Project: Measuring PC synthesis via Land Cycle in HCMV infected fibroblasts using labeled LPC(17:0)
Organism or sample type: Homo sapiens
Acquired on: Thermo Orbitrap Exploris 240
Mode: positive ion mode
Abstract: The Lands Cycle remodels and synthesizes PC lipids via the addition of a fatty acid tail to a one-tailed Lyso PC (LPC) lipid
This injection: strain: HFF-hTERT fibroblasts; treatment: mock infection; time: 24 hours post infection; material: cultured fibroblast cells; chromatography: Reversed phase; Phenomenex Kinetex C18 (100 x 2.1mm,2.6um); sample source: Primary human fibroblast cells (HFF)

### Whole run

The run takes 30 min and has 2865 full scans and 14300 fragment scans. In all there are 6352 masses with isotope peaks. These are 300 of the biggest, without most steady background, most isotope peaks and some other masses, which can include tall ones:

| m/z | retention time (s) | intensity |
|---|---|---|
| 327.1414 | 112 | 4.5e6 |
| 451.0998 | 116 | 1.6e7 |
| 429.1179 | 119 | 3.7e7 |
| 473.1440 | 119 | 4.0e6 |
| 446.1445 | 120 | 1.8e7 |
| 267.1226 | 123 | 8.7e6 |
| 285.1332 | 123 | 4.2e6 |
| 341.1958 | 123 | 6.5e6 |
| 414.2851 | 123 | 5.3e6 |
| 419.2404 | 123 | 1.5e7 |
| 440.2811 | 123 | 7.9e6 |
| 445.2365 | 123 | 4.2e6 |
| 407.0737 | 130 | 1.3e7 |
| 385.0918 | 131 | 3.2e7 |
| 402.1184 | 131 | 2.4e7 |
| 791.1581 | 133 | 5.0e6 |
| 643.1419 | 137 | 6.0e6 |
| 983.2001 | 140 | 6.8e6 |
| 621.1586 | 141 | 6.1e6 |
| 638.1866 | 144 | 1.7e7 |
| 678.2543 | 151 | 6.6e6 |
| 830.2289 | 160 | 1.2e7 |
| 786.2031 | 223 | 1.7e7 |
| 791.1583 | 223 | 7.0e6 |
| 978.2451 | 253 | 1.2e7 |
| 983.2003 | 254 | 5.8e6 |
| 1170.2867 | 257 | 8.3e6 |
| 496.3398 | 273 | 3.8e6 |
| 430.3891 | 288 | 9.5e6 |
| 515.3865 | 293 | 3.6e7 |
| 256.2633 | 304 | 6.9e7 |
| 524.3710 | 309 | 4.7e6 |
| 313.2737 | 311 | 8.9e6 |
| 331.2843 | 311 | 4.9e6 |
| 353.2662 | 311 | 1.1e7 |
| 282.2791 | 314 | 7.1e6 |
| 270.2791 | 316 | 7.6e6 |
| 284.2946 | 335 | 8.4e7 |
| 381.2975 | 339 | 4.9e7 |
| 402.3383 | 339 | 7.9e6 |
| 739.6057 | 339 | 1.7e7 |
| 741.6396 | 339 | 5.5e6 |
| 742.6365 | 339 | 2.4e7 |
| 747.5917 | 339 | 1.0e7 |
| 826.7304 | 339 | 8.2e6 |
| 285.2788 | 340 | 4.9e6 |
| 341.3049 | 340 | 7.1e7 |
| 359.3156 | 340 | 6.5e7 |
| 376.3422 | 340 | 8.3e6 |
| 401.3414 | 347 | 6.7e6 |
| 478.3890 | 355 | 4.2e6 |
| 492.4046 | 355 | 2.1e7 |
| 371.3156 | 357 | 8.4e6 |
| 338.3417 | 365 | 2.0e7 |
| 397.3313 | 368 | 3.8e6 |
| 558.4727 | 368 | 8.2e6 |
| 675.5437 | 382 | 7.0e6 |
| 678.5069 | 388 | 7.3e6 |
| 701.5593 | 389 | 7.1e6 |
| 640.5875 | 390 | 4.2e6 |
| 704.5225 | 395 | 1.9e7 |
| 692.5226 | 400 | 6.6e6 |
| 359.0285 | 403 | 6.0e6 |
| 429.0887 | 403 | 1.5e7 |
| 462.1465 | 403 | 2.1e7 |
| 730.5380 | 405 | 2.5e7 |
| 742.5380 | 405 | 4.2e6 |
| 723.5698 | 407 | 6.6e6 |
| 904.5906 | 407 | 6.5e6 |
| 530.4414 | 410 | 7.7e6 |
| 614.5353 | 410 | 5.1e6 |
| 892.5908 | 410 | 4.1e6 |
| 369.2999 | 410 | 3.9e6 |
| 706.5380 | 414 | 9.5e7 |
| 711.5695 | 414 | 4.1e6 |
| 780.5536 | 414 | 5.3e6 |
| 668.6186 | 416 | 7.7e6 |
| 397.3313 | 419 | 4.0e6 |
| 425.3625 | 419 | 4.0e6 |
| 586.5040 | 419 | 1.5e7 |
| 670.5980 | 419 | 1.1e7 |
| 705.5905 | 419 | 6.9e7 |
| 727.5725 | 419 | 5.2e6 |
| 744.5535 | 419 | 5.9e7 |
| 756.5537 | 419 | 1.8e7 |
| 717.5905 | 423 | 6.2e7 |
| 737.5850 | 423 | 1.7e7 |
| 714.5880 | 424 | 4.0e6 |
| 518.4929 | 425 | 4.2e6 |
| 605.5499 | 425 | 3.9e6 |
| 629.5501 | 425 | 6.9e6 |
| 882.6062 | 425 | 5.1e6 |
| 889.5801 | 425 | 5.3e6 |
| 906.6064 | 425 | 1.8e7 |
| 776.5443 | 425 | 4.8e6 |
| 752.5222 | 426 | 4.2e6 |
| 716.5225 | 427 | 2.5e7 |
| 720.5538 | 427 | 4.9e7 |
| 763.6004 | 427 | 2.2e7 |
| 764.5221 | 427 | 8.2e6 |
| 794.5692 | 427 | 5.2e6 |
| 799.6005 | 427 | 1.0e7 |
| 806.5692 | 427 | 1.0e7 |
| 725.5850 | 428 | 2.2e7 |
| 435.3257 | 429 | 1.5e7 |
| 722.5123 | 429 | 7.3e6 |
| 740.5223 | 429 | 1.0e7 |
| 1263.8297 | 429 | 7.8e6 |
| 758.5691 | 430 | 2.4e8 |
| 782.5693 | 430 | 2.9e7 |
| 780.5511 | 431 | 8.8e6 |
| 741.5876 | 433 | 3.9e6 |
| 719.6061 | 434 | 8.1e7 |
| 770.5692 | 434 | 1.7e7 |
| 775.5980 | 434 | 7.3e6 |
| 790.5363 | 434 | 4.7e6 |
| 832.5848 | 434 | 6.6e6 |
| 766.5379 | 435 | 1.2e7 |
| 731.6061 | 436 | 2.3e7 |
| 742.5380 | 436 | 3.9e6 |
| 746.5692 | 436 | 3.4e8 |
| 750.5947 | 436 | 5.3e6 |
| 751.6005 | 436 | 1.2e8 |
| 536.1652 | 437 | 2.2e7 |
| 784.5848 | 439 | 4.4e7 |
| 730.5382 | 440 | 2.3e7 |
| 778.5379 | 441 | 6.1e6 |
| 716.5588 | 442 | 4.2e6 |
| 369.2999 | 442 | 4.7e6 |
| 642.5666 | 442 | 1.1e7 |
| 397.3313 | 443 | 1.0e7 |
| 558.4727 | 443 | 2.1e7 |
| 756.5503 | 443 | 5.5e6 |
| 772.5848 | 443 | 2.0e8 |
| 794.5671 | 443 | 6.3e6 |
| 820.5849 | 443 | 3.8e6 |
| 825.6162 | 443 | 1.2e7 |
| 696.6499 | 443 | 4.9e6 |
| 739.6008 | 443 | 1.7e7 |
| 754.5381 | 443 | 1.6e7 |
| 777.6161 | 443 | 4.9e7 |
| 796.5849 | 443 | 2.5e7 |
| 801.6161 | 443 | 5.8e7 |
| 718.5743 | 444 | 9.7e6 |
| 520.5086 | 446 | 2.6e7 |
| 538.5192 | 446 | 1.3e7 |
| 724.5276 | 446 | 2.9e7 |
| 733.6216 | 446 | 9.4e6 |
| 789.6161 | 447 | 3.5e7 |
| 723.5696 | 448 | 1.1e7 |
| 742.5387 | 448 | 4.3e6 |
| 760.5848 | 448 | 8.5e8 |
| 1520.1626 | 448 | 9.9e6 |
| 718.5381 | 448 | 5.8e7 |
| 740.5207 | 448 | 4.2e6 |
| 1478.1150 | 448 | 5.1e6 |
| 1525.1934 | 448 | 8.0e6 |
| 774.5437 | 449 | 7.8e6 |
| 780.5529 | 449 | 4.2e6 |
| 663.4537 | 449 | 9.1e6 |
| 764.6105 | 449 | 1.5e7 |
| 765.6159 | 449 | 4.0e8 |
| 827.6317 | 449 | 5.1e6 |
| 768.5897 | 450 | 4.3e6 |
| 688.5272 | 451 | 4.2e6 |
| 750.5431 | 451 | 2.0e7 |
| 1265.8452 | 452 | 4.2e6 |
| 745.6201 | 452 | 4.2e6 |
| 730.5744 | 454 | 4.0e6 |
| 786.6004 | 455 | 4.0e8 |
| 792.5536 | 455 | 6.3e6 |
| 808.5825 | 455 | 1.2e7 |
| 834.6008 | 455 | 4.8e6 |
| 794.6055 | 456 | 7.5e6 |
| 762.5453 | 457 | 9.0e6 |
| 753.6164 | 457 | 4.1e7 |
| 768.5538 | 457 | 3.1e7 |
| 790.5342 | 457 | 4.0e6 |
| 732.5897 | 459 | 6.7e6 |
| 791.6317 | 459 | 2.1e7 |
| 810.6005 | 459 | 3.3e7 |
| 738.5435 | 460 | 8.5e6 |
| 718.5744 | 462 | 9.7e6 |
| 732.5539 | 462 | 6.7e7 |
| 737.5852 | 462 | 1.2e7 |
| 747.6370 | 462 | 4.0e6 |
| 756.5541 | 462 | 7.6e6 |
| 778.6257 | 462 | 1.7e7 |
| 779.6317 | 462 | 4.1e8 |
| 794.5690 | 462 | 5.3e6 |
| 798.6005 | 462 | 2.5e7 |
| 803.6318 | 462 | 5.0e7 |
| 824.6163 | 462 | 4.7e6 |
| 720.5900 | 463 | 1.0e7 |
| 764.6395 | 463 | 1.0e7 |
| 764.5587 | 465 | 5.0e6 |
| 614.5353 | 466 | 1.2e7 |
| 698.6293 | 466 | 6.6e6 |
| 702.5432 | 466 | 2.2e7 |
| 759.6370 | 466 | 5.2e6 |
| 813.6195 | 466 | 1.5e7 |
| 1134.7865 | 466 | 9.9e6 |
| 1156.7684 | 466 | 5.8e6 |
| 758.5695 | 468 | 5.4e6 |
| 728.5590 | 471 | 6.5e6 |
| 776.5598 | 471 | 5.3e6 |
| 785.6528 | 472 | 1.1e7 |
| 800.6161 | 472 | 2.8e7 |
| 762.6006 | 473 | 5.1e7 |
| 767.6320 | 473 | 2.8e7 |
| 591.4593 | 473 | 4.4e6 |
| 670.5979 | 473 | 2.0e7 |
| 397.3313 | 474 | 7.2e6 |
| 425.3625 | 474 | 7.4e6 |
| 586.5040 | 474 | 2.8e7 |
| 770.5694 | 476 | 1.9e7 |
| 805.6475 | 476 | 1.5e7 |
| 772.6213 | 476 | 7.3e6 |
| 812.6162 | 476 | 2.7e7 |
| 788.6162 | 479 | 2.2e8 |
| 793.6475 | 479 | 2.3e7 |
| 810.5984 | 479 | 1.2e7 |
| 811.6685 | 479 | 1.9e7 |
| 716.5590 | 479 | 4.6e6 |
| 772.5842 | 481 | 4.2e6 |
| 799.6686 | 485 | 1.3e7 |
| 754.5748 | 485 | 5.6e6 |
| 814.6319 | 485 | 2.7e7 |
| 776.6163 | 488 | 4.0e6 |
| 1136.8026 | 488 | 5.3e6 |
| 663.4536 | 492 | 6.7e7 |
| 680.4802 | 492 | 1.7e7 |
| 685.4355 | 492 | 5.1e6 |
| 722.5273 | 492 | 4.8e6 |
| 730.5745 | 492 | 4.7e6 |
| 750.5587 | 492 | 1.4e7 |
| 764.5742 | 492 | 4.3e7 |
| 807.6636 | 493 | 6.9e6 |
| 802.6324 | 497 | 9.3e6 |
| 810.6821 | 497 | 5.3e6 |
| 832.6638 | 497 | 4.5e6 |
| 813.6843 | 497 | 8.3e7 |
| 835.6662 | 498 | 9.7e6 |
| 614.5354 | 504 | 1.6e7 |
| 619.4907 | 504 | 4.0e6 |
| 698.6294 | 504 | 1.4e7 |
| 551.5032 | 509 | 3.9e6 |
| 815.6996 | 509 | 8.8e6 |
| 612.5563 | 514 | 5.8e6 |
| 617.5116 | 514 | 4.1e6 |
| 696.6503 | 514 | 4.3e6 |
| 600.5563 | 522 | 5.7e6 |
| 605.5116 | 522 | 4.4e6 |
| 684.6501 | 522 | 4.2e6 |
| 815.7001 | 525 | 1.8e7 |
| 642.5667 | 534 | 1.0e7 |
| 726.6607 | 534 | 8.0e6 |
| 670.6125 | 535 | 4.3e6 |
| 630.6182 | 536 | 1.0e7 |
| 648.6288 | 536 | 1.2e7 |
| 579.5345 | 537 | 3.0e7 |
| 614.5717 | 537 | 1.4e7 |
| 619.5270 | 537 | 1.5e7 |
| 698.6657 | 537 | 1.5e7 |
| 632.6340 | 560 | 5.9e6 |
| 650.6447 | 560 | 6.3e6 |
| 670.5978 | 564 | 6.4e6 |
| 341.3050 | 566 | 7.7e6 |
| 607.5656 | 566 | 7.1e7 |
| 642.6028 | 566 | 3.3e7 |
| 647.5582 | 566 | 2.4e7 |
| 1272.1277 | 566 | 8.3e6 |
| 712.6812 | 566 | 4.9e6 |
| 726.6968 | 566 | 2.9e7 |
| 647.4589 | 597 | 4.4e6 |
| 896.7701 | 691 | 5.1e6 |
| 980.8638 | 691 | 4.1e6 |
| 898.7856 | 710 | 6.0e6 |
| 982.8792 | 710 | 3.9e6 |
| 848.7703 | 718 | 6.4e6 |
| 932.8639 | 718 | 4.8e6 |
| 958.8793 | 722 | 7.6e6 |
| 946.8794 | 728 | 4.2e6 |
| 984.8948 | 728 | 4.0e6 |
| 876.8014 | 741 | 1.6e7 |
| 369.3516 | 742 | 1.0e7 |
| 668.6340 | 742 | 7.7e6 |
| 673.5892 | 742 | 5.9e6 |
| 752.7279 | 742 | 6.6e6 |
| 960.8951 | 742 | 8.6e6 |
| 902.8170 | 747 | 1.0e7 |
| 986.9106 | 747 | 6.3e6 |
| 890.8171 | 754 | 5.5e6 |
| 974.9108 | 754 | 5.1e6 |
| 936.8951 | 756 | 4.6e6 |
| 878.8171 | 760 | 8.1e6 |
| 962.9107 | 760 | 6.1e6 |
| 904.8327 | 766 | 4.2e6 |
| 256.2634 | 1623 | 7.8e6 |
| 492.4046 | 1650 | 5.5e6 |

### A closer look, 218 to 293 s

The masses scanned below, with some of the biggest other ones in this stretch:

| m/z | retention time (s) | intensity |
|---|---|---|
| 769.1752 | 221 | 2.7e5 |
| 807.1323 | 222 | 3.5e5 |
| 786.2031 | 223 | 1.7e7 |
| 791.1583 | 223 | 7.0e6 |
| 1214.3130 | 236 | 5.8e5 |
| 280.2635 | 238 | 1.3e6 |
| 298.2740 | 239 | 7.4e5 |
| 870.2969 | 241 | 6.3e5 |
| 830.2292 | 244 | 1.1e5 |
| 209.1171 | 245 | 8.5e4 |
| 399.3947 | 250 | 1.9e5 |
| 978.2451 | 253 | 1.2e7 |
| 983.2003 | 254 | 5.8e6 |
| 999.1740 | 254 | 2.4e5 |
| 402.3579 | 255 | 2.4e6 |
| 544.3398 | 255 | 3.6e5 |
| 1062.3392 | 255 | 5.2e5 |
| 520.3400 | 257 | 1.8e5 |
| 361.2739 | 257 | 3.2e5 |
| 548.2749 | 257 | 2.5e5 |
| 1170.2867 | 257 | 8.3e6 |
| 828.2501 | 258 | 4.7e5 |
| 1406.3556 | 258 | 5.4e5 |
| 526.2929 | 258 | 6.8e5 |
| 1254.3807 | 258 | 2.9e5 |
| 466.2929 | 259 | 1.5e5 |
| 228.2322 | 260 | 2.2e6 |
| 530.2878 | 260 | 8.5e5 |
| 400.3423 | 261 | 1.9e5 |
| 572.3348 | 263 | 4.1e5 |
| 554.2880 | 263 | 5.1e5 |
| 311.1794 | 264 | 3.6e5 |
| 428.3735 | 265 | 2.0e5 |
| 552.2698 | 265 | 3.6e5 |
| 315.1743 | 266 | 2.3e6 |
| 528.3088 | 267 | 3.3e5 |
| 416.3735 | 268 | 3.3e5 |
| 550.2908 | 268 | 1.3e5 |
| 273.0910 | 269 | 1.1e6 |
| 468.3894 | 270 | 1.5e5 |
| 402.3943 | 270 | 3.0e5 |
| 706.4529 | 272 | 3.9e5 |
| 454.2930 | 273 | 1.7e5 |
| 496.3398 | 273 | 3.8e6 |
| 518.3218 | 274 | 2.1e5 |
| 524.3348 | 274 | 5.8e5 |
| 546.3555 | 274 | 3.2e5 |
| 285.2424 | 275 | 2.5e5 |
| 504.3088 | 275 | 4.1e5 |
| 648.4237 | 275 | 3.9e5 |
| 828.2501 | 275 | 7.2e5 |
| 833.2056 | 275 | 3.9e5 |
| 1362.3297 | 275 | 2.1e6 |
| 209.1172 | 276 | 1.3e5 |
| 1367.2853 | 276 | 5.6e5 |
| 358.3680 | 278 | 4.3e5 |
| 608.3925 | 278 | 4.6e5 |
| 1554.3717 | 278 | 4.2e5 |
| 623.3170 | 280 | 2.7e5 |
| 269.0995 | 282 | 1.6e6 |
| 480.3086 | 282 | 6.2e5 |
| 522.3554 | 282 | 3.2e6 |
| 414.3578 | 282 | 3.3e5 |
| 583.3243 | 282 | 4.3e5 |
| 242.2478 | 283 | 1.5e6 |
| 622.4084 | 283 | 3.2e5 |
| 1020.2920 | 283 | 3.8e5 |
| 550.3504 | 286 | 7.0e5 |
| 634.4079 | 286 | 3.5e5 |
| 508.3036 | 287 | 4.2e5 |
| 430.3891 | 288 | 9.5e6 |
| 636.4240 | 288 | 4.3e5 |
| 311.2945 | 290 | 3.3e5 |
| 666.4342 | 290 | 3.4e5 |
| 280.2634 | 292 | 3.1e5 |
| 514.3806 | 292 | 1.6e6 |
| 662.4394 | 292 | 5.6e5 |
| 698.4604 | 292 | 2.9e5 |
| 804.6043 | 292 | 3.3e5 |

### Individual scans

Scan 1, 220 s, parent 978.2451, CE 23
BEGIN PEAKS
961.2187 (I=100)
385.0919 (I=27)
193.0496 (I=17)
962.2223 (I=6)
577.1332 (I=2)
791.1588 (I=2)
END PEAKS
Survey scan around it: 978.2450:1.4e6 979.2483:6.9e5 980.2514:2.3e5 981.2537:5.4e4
Likely O=C1OCCOC(=O)c2ccc(cc2)C(=O)OCCOC(=O)c2ccc(cc2)C(=O)OCCOC(=O)c2ccc(cc2)C(=O)OCCOC(=O)c2ccc(cc2)C(=O)OCCOC(=O)c2ccc1cc2 (C50H40O20, [M+NH4]+).
Annotated peaks:
961.2187: C50H41O20+
385.0919: C20H17O8+
193.0496: C10H9O4+
Chance of each structure for C50H40O20 [M+NH4]+:
0.80 O=C1OCCOC(=O)c2ccc(cc2)C(=O)OCCOC(=O)c2ccc(cc2)C(=O)OCCOC(=O)c2ccc(cc2)C(=O)OCCOC(=O)c2ccc(cc2)C(=O)OCCOC(=O)c2ccc1cc2
0.20 not listed

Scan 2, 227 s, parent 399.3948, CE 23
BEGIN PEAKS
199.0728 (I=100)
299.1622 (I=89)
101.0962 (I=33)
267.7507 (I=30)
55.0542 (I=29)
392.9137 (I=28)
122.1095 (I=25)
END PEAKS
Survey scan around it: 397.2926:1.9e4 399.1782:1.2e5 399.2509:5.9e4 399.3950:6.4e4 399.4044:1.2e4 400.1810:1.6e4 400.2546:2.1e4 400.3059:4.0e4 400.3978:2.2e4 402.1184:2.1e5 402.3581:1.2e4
No formula scored well. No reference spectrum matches. The spectrum may be mixed.

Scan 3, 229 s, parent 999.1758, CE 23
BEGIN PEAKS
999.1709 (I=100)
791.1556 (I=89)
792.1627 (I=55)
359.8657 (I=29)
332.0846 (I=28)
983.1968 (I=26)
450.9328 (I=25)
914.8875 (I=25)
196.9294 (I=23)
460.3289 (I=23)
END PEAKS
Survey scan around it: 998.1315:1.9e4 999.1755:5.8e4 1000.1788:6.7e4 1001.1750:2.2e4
Elutes with scan 1, and together they fit one molecule, C50H40O20, as [M+NH4]+ there and [M+K]+ here. Tentatively O=C1OCCOC(=O)c2ccc(cc2)C(=O)OCCOC(=O)c2ccc(cc2)C(=O)OCCOC(=O)c2ccc(cc2)C(=O)OCCOC(=O)c2ccc(cc2)C(=O)OCCOC(=O)c2ccc1cc2 (C50H40O20, [M+K]+). This ion alone may not settle the call.
Annotated peaks:
999.1709: C50H40KO20+ (precursor)
792.1627: C49H28O11+•
791.1556: C49H27O11+

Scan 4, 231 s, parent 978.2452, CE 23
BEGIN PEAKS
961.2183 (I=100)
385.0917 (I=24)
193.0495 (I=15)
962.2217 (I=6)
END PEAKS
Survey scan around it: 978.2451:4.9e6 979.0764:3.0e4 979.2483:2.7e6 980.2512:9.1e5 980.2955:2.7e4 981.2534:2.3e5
Likely O=C1OCCOC(=O)c2ccc(cc2)C(=O)OCCOC(=O)c2ccc(cc2)C(=O)OCCOC(=O)c2ccc(cc2)C(=O)OCCOC(=O)c2ccc(cc2)C(=O)OCCOC(=O)c2ccc1cc2 (C50H40O20, [M+NH4]+).
Annotated peaks:
961.2183: C50H41O20+
385.0917: C20H17O8+
193.0495: C10H9O4+
Chance of each structure for C50H40O20 [M+NH4]+:
0.80 O=C1OCCOC(=O)c2ccc(cc2)C(=O)OCCOC(=O)c2ccc(cc2)C(=O)OCCOC(=O)c2ccc(cc2)C(=O)OCCOC(=O)c2ccc(cc2)C(=O)OCCOC(=O)c2ccc1cc2
0.20 not listed

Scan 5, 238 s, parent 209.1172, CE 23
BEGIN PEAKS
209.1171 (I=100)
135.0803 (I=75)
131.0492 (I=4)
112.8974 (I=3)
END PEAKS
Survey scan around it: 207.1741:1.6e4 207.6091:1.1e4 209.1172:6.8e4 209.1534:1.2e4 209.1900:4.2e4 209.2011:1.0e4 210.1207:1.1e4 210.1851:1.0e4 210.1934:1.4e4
Ion formula C12H17O3+; adduct and structure open.
Annotated peaks:
209.1171: C12H17O3+ (precursor)
135.0803: C9H11O+
131.0492: C9H7O+

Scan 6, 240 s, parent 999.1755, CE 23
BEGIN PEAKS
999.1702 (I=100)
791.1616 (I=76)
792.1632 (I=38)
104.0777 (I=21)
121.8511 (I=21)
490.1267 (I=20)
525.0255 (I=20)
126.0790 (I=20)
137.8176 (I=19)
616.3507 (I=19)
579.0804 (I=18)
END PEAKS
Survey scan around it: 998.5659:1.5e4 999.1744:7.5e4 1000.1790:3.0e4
This mass peaks at the same time as that of scan 1, and the two masses fit one molecule, C50H40O20, as [M+NH4]+ there and [M+K]+ here. That would make the ion C50H40KO20+.

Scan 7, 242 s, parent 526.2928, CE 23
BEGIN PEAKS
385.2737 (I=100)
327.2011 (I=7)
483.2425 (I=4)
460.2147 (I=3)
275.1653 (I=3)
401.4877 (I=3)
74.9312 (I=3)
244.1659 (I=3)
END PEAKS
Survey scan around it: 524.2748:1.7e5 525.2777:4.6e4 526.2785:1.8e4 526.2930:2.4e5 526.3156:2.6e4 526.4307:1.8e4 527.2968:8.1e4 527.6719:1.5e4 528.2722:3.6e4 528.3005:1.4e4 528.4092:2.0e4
Level 3: LPE 22:6 | C27H44NO7P | [M+H]+. The chain is known only by its carbons and double bonds.
Annotated peaks:
385.2737: C25H37O3+

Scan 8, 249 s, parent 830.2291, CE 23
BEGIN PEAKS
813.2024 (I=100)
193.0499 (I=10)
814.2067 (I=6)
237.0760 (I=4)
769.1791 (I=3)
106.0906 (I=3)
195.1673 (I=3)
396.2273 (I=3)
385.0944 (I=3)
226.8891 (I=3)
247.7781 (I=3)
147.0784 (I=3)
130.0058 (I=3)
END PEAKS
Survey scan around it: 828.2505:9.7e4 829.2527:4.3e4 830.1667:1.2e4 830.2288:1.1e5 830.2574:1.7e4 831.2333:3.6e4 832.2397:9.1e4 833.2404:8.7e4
Tentatively O=C1OCCOCCOC(=O)c2ccc(cc2)C(=O)OCCOC(=O)c2ccc(cc2)C(=O)OCCOC(=O)c2ccc(cc2)C(=O)OCCOC(=O)c2ccc1cc2 (C42H36O17, [M+NH4]+).
Annotated peaks:
813.2024: C42H37O17+
193.0499: C10H9O4+
Chance of each structure for C42H36O17 [M+NH4]+:
0.54 O=C1OCCOCCOC(=O)c2ccc(cc2)C(=O)OCCOC(=O)c2ccc(cc2)C(=O)OCCOC(=O)c2ccc(cc2)C(=O)OCCOC(=O)c2ccc1cc2
0.46 not listed

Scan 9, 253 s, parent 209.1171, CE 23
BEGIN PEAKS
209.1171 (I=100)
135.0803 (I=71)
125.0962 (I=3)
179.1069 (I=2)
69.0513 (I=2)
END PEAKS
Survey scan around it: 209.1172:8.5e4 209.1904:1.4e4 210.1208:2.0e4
Ion formula C12H17O3+; adduct and structure open.
Annotated peaks:
209.1171: C12H17O3+ (precursor)
135.0803: C9H11O+
125.0962: C8H13O+

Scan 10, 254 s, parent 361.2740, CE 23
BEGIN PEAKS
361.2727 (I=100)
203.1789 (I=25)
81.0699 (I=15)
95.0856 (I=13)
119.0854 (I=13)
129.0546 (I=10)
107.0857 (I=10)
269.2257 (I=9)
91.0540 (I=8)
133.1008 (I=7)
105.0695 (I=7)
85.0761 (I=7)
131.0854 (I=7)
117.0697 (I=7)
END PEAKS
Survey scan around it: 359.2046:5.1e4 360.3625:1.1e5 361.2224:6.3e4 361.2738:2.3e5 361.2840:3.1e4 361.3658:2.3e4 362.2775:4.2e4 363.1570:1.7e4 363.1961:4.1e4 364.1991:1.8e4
Ion formula C23H37O3+; adduct and structure open.
Annotated peaks:
361.2727: C23H37O3+ (precursor)
269.2257: C20H29+
203.1789: C15H23+
133.1008: C10H13+
131.0854: C10H11+
129.0546: C6H9O3+
119.0854: C9H11+
117.0697: C9H9+
107.0857: C8H11+
105.0695: C8H9+
95.0856: C7H11+
91.0540: C7H7+
81.0699: C6H9+

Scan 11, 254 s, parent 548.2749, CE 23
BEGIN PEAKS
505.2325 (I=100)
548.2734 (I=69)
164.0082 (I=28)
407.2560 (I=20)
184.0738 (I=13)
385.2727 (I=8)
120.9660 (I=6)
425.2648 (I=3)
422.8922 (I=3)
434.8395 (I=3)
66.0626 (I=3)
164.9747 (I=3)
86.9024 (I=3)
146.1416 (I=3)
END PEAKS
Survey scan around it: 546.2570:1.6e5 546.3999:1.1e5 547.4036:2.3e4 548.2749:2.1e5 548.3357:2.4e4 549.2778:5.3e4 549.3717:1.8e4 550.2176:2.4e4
Comes out with scan 7, and together they fit one molecule, C27H44NO7P, as [M+H]+ there and [M+Na]+ here. The ion is then C27H44NNaO7P+.
Annotated peaks:
548.2734: C27H44NNaO7P+ (precursor)
505.2325: C25H39NaO7P+
385.2727: C25H37O3+
164.0082: C2H8NNaO4P+

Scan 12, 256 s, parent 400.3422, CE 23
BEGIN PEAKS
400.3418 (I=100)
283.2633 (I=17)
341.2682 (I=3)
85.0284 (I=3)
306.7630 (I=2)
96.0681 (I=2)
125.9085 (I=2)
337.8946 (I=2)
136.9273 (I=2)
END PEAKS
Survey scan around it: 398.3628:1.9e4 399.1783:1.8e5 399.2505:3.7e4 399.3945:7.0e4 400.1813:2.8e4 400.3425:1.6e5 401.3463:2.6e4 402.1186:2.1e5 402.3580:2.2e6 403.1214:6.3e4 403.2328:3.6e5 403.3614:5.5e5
Ion formula C23H46NO4+; adduct and structure open.
Annotated peaks:
400.3418: C23H46NO4+ (precursor)
341.2682: C20H37O4+
283.2633: C18H35O2+
85.0284: C4H5O2+

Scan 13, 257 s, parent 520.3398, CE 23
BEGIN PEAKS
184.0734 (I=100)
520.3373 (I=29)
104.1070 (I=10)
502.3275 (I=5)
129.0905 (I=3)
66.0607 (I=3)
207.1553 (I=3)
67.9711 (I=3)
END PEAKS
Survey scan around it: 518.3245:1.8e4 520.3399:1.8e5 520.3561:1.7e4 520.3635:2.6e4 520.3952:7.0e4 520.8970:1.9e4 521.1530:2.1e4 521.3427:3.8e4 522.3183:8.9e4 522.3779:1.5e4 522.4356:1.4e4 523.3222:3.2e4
[M+H]+ of LPC 18:2, C26H50NO7P (rule-based lipid annotation). The chain is known only by its carbons and double bonds.
Annotated peaks:
520.3373: C26H51NO7P+ (precursor)
184.0734: C5H15NO4P+
104.1070: C5H14NO+

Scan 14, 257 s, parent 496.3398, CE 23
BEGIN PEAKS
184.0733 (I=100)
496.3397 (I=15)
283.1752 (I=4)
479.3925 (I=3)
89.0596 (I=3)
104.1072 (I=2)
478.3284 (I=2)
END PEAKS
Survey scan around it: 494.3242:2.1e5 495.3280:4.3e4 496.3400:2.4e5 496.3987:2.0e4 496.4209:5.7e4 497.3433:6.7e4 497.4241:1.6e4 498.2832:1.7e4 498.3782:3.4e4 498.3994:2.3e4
[M+H]+ of LPC 16:0, C24H50NO7P (rule-based lipid annotation). The spectrum gives chain length, not branching or attachment site.
Annotated peaks:
496.3397: C24H51NO7P+ (precursor)
184.0733: C5H15NO4P+

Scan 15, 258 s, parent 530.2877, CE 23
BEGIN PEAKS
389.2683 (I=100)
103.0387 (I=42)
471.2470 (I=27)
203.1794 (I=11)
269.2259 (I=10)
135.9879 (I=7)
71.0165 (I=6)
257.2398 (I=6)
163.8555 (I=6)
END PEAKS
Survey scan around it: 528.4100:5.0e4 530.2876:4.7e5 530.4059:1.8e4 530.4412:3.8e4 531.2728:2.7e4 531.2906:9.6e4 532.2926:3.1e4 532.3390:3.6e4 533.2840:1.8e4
Ion formula C26H45NO8P+; adduct and structure open. Class: Glycerophospholipids.
Annotated peaks:
389.2683: C24H37O4+
269.2259: C20H29+
203.1794: C15H23+
103.0387: C4H7O3+

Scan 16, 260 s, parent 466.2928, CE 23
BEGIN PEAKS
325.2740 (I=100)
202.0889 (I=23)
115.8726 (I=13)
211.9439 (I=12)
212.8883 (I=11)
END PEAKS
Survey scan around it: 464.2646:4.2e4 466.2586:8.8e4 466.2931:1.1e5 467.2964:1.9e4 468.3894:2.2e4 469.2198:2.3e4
Level 3: LPE 17:1 | C22H44NO7P | [M+H]+. The chain is known only by its carbons and double bonds.
Annotated peaks:
325.2740: C20H37O3+

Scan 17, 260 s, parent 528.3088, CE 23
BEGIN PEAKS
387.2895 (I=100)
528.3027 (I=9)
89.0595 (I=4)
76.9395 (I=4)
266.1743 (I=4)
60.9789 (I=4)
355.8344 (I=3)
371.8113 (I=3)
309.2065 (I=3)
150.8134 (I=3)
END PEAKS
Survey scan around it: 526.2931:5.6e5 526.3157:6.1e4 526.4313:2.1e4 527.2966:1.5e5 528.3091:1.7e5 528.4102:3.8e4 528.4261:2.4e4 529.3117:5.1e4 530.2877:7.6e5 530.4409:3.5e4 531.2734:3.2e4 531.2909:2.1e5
Level 3: LPE 22:5 | C27H46NO7P | [M+H]+. Double-bond position and branching are not determined.
Annotated peaks:
528.3027: C27H47NO7P+ (precursor)
387.2895: C25H39O3+

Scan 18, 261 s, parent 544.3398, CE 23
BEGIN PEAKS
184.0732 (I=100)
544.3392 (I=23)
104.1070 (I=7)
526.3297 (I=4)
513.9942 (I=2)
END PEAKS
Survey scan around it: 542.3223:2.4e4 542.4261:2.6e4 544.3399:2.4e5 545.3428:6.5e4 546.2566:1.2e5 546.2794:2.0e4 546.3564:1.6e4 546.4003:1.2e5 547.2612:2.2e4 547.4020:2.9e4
Fragments are those of a lysophosphatidylcholine. Mass fits LPC 20:4, C28H50NO7P, as [M+H]+. Double-bond position and branching are not determined.
Annotated peaks:
544.3392: C28H51NO7P+ (precursor)
184.0732: C5H15NO4P+
104.1070: C5H14NO+

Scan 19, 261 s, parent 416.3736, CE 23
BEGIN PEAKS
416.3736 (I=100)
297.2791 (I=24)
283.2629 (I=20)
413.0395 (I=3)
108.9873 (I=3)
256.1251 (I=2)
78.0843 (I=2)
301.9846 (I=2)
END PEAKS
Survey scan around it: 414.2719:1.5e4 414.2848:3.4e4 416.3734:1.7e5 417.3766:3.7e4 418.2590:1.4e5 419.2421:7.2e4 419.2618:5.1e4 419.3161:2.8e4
Ion formula C24H50NO4+; adduct and structure open.
Annotated peaks:
416.3736: C24H50NO4+ (precursor)
297.2791: C19H37O2+
283.2629: C18H35O2+
Chance of each structure for C24H46O4 [M+NH4]+:
0.23 Dilauroyl peroxide, CCCCCCCCCCCC(=O)OOC(=O)CCCCCCCCCCC
0.77 not listed

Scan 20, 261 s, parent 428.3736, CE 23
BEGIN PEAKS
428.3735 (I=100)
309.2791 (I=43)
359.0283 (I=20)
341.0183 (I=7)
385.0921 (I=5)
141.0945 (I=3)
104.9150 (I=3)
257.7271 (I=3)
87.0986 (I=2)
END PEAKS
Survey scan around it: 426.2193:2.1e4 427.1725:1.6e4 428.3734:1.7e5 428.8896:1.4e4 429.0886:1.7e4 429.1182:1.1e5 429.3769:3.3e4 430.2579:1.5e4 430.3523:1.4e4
Ion formula probably C25H50NO4+.
Annotated peaks:
428.3735: C25H50NO4+ (precursor)
309.2791: C20H37O2+

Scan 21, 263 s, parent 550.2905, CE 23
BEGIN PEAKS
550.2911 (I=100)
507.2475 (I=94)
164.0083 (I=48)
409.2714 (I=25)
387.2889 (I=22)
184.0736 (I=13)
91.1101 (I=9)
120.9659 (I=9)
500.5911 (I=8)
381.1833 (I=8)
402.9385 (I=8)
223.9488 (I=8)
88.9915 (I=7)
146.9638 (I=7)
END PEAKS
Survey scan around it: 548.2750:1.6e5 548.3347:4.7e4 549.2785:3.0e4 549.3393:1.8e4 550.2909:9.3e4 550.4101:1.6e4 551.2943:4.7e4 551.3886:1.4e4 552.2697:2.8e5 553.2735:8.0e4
Elutes with scan 17, and the two masses fit one molecule, C27H46NO7P, as [M+H]+ there and [M+Na]+ here. So this ion is probably C27H46NNaO7P+.
Annotated peaks:
550.2911: C27H46NNaO7P+ (precursor)
507.2475: C25H41NaO7P+
387.2889: C25H39O3+
381.1833: C20H30O5P+
164.0083: C2H8NNaO4P+

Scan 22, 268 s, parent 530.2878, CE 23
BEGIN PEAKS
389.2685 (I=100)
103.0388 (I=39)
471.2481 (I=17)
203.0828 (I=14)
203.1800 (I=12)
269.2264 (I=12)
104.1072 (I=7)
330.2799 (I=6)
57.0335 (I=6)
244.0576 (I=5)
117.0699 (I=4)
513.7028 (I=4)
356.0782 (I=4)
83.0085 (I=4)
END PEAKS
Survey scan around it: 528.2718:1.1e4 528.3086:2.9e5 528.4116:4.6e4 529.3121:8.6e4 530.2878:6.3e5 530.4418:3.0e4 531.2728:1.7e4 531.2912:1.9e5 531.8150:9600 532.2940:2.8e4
Ion formula C26H45NO8P+; adduct and structure open.
Annotated peaks:
389.2685: C24H37O4+
330.2799: C22H36NO+
269.2264: C20H29+
244.0576: C6H15NO7P+
203.1800: C15H23+
203.0828: C9H16O3P+
117.0699: C9H9+
104.1072: C5H14NO+
103.0388: C4H7O3+
57.0335: C3H5O+

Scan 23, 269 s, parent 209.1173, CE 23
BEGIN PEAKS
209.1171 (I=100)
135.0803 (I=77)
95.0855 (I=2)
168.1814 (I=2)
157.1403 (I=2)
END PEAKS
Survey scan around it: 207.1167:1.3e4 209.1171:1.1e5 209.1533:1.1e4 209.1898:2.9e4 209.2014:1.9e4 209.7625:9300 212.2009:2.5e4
Ion formula C12H17O3+; adduct and structure open.
Annotated peaks:
209.1171: C12H17O3+ (precursor)
135.0803: C9H11O+

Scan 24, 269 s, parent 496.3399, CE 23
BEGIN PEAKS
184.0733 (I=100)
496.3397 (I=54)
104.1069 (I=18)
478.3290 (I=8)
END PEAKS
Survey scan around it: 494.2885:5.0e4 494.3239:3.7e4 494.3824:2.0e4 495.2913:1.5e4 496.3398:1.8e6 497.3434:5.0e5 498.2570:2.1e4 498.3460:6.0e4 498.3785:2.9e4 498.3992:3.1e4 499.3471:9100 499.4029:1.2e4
Ion formula C24H51NO7P+; adduct and structure open.
Annotated peaks:
496.3397: C24H51NO7P+ (precursor)
478.3290: C24H49NO6P+
184.0733: C5H15NO4P+
104.1069: C5H14NO+

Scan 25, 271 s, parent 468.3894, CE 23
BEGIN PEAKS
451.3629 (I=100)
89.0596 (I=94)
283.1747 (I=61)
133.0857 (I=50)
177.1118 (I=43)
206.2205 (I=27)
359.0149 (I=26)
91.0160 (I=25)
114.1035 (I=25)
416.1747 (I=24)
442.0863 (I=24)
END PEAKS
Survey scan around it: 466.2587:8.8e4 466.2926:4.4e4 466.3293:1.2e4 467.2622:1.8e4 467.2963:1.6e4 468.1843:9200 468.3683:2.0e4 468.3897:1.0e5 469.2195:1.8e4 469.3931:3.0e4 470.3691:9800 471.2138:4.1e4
Likely formula C24H50O7 ([M+NH4]+, ion C24H54NO7+).
Annotated peaks:
451.3629: C24H51O7+
283.1747: C12H27O7+
Chance of each structure for C24H50O7 [M+NH4]+:
0.41 Hexaethylene glycol monododecyl ether, CCCCCCCCCCCCOCCOCCOCCOCCOCCOCCO
0.04 CCCCCCCCCCC(C)OCCOCCOCCOCCOCCOCCO (in silico)
0.03 CCCCCCCC(CCCC)OCCOCCOCCOCCOCCOCCO
0.52 not listed

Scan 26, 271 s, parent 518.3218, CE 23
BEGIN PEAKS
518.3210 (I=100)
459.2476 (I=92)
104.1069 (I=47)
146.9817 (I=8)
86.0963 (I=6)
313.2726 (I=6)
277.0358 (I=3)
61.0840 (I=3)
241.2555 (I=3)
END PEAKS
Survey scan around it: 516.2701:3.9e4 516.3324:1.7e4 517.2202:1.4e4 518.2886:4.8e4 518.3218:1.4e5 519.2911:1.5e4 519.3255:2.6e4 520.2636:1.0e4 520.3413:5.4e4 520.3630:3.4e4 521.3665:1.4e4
This mass peaks at the same time as that of scan 14, and the two masses fit one molecule, C24H50NO7P, as [M+H]+ there and [M+Na]+ here. [M+Na]+ of LPC 16:0, C24H50NO7P; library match, given at the level the spectrum supports.
Annotated peaks:
518.3210: C24H50NNaO7P+ (precursor)
459.2476: C21H41NaO7P+
313.2726: C19H37O3+
146.9817: C2H5NaO4P+
104.1069: C5H14NO+
86.0963: C5H12N+

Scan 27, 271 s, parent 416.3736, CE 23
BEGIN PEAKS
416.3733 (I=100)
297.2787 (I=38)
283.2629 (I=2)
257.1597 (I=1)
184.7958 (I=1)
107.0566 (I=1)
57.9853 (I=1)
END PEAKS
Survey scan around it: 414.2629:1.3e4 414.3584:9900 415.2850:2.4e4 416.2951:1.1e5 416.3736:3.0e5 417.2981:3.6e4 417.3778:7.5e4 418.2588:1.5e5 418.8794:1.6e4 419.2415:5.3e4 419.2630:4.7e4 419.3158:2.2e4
Ion formula C24H50NO4+; adduct and structure open.
Annotated peaks:
416.3733: C24H50NO4+ (precursor)
297.2787: C19H37O2+
283.2629: C18H35O2+
Chance of each structure for C24H46O4 [M+NH4]+:
0.20 Dilauroyl peroxide, CCCCCCCCCCCC(=O)OOC(=O)CCCCCCCCCCC
0.80 not listed

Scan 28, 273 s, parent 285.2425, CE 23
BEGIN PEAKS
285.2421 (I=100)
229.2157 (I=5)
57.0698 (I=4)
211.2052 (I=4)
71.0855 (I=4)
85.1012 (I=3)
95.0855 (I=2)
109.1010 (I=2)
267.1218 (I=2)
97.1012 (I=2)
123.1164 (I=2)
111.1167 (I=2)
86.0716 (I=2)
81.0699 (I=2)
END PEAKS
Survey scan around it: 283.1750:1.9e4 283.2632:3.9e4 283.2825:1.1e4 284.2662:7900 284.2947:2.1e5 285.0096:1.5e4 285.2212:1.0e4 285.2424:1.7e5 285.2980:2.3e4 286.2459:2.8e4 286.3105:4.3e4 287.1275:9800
Ion formula C17H33O3+; adduct and structure open.
Annotated peaks:
285.2421: C17H33O3+ (precursor)
229.2157: C14H29O2+
211.2052: C14H27O+
123.1164: C9H15+
111.1167: C8H15+
109.1010: C8H13+
97.1012: C7H13+
95.0855: C7H11+
85.1012: C6H13+
81.0699: C6H9+
71.0855: C5H11+
57.0698: C4H9+

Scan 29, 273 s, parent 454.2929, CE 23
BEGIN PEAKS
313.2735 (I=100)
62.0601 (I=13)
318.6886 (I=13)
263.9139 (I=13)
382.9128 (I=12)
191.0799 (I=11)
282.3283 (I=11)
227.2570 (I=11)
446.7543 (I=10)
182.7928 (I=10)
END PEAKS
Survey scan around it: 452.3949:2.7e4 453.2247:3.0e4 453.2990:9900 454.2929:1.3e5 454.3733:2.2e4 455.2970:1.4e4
[M+H]+ of LPE 16:0, C21H44NO7P (rule-based lipid annotation). The spectrum gives chain length, not branching or attachment site.
Annotated peaks:
313.2735: C19H37O3+
62.0601: C2H8NO+

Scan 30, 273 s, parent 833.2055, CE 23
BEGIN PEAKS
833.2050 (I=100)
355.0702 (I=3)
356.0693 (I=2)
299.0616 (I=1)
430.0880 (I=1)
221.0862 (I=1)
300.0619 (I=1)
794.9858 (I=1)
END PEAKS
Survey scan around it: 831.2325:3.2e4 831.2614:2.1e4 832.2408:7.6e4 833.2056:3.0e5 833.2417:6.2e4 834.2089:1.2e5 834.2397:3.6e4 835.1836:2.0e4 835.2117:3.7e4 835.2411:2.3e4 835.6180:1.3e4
Likely siloxane background ion.

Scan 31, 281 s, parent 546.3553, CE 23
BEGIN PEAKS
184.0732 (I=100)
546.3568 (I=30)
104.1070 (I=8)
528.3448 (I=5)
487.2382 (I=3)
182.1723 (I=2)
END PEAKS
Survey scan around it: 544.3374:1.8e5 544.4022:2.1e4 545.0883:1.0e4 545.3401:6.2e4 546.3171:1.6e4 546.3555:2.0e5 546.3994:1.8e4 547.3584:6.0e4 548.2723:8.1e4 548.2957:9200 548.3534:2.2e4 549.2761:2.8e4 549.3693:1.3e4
lysophosphatidylcholine; LPC 20:3; C28H52NO7P; [M+H]+.
Annotated peaks:
546.3568: C28H53NO7P+ (precursor)
528.3448: C28H51NO6P+
184.0732: C5H15NO4P+
104.1070: C5H14NO+

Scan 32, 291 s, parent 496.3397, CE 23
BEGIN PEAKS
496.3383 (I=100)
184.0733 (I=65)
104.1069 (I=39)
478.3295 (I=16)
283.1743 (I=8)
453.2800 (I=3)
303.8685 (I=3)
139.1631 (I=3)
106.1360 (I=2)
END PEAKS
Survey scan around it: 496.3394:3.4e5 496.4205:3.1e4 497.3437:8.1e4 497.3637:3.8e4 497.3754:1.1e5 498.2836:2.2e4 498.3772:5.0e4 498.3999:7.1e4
[M+H]+ of LPC 16:0, C24H50NO7P (rule-based lipid annotation).
Annotated peaks:
496.3383: C24H51NO7P+ (precursor)
478.3295: C24H49NO6P+
184.0733: C5H15NO4P+
104.1069: C5H14NO+

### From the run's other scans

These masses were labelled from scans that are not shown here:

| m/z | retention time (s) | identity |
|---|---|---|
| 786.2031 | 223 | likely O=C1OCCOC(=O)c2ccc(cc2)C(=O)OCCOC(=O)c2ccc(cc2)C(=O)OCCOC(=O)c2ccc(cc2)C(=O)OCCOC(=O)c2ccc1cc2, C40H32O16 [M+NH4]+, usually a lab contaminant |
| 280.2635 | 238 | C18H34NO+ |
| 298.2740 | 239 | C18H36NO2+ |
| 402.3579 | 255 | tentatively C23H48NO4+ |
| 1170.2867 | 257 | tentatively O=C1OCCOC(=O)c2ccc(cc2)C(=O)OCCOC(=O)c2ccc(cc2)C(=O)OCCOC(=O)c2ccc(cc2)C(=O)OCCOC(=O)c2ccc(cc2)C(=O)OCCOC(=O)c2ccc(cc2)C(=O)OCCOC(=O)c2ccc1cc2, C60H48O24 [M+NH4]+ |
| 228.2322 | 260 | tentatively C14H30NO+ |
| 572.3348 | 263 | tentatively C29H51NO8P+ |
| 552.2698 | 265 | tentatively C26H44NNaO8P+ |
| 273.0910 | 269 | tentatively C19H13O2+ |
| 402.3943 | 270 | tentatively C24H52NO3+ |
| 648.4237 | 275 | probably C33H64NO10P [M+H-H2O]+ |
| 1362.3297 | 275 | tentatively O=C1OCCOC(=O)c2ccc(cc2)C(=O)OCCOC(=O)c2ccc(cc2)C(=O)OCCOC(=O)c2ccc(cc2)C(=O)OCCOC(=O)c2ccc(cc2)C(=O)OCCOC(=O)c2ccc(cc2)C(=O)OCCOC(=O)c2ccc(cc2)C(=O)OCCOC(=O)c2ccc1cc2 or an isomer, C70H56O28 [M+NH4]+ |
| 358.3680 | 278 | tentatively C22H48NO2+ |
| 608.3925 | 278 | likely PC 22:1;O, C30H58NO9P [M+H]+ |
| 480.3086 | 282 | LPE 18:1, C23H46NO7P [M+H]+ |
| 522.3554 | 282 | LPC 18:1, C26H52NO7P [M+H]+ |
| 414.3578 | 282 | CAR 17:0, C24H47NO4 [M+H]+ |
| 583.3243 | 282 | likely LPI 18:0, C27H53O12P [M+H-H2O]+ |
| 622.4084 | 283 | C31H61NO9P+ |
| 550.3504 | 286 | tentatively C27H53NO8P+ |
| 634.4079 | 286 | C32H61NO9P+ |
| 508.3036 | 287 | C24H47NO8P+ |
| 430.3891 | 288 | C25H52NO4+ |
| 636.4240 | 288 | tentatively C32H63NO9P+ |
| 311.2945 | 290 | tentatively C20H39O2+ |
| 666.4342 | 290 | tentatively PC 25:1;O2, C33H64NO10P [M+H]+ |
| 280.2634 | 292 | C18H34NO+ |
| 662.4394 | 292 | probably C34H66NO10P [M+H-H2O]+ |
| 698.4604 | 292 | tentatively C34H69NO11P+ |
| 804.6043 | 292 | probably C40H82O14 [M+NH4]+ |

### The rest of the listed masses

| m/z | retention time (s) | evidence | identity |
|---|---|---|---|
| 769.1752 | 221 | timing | probably [M+H]+ of the molecule that gives 786.2031 (C40H32O16), usually a lab contaminant |
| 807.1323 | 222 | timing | probably [M+K]+ of the molecule that gives 786.2031 (C40H32O16), usually a lab contaminant |
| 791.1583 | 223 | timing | probably [M+Na]+ of the molecule that gives 786.2031 (C40H32O16), usually a lab contaminant |
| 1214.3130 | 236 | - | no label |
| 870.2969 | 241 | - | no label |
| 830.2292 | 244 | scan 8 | tentatively O=C1OCCOCCOC(=O)c2ccc(cc2)C(=O)OCCOC(=O)c2ccc(cc2)C(=O)OCCOC(=O)c2ccc(cc2)C(=O)OCCOC(=O)c2ccc1cc2, C42H36O17 [M+NH4]+, usually a lab contaminant |
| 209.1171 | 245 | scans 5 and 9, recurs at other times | C12H17O3+ (perhaps background, or a peak's tail) |
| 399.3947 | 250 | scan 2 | no label |
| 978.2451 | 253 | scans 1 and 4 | likely O=C1OCCOC(=O)c2ccc(cc2)C(=O)OCCOC(=O)c2ccc(cc2)C(=O)OCCOC(=O)c2ccc(cc2)C(=O)OCCOC(=O)c2ccc(cc2)C(=O)OCCOC(=O)c2ccc1cc2, C50H40O20 [M+NH4]+, usually a lab contaminant |
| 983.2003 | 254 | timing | probably [M+Na]+ of the molecule that gives 978.2451 (C50H40O20), usually a lab contaminant |
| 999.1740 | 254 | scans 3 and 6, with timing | probably [M+K]+ of the molecule that gives 978.2451 (C50H40O20), usually a lab contaminant |
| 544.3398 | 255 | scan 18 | LPC 20:4, C28H50NO7P [M+H]+ |
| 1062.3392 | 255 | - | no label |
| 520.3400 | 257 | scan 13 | LPC 18:2, C26H50NO7P [M+H]+ |
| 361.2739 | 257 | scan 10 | C23H37O3+ |
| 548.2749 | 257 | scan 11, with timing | probably [M+Na]+ of the molecule that gives 526.2929 (LPE 22:6) |
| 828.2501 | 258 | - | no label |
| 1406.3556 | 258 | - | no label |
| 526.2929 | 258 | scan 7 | LPE 22:6, C27H44NO7P [M+H]+ |
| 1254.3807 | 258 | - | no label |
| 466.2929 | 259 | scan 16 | LPE 17:1, C22H44NO7P [M+H]+ |
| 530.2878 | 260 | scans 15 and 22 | C26H45NO8P+ |
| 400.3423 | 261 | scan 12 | C23H46NO4+ |
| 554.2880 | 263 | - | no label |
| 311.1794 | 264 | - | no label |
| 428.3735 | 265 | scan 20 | tentatively C25H50NO4+ |
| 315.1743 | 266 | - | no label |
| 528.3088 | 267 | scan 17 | LPE 22:5, C27H46NO7P [M+H]+ |
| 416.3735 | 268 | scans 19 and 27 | C24H50NO4+ |
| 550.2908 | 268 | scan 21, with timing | probably [M+Na]+ of the molecule that gives 528.3088 (LPE 22:5) |
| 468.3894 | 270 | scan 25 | probably C24H50O7 [M+NH4]+ |
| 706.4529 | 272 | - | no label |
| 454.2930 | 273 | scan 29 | LPE 16:0, C21H44NO7P [M+H]+ |
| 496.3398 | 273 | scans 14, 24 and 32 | LPC 16:0, C24H50NO7P [M+H]+ |
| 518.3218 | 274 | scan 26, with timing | probably [M+Na]+ of the molecule that gives 496.3398 (LPC 16:0) |
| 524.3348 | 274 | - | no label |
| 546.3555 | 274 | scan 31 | LPC 20:3, C28H52NO7P [M+H]+ |
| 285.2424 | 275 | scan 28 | C17H33O3+ |
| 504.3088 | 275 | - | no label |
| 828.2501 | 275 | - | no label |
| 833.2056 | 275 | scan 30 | probably a siloxane background ion |
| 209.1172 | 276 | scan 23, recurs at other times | C12H17O3+ (perhaps background, or a peak's tail) |
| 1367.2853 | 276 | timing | probably [M+Na]+ of the molecule that gives 1362.3297 (C70H56O28) |
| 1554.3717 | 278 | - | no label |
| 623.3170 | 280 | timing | probably [M+Na]+ of the molecule that gives 583.3243 (likely LPI 18:0) |
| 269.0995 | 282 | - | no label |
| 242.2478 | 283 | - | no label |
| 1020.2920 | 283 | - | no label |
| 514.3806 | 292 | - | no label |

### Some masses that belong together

- At 223 s, 4 masses probably come from one molecule, likely O=C1OCCOC(=O)c2ccc(cc2)C(=O)OCCOC(=O)c2ccc(cc2)C(=O)OCCOC(=O)c2ccc(cc2)C(=O)OCCOC(=O)c2ccc1cc2 (C40H32O16), usually a lab contaminant: 786.2031 [M+NH4]+, 769.1752 [M+H]+, 791.1583 [M+Na]+ and 807.1323 [M+K]+.
- At 253 s, 3 masses probably come from one molecule, likely O=C1OCCOC(=O)c2ccc(cc2)C(=O)OCCOC(=O)c2ccc(cc2)C(=O)OCCOC(=O)c2ccc(cc2)C(=O)OCCOC(=O)c2ccc(cc2)C(=O)OCCOC(=O)c2ccc1cc2 (C50H40O20), usually a lab contaminant: 978.2451 [M+NH4]+, 983.2003 [M+Na]+ and 999.1740 [M+K]+.
- At 258 s, 2 masses probably come from one molecule, LPE 22:6 (C27H44NO7P): 526.2929 [M+H]+ and 548.2749 [M+Na]+.
- At 267 s, 2 masses probably come from one molecule, LPE 22:5 (C27H46NO7P): 528.3088 [M+H]+ and 550.2908 [M+Na]+.
- At 273 s, 2 masses probably come from one molecule, LPC 16:0 (C24H50NO7P): 496.3398 [M+H]+ and 518.3218 [M+Na]+.
- At 275 s, 2 masses probably come from one molecule, tentatively O=C1OCCOC(=O)c2ccc(cc2)C(=O)OCCOC(=O)c2ccc(cc2)C(=O)OCCOC(=O)c2ccc(cc2)C(=O)OCCOC(=O)c2ccc(cc2)C(=O)OCCOC(=O)c2ccc(cc2)C(=O)OCCOC(=O)c2ccc(cc2)C(=O)OCCOC(=O)c2ccc1cc2 or an isomer (C70H56O28): 1362.3297 [M+NH4]+ and 1367.2853 [M+Na]+.
- At 282 s, 2 masses probably come from one molecule, likely LPI 18:0 (C27H53O12P): 583.3243 [M+H-H2O]+ and 623.3170 [M+Na]+.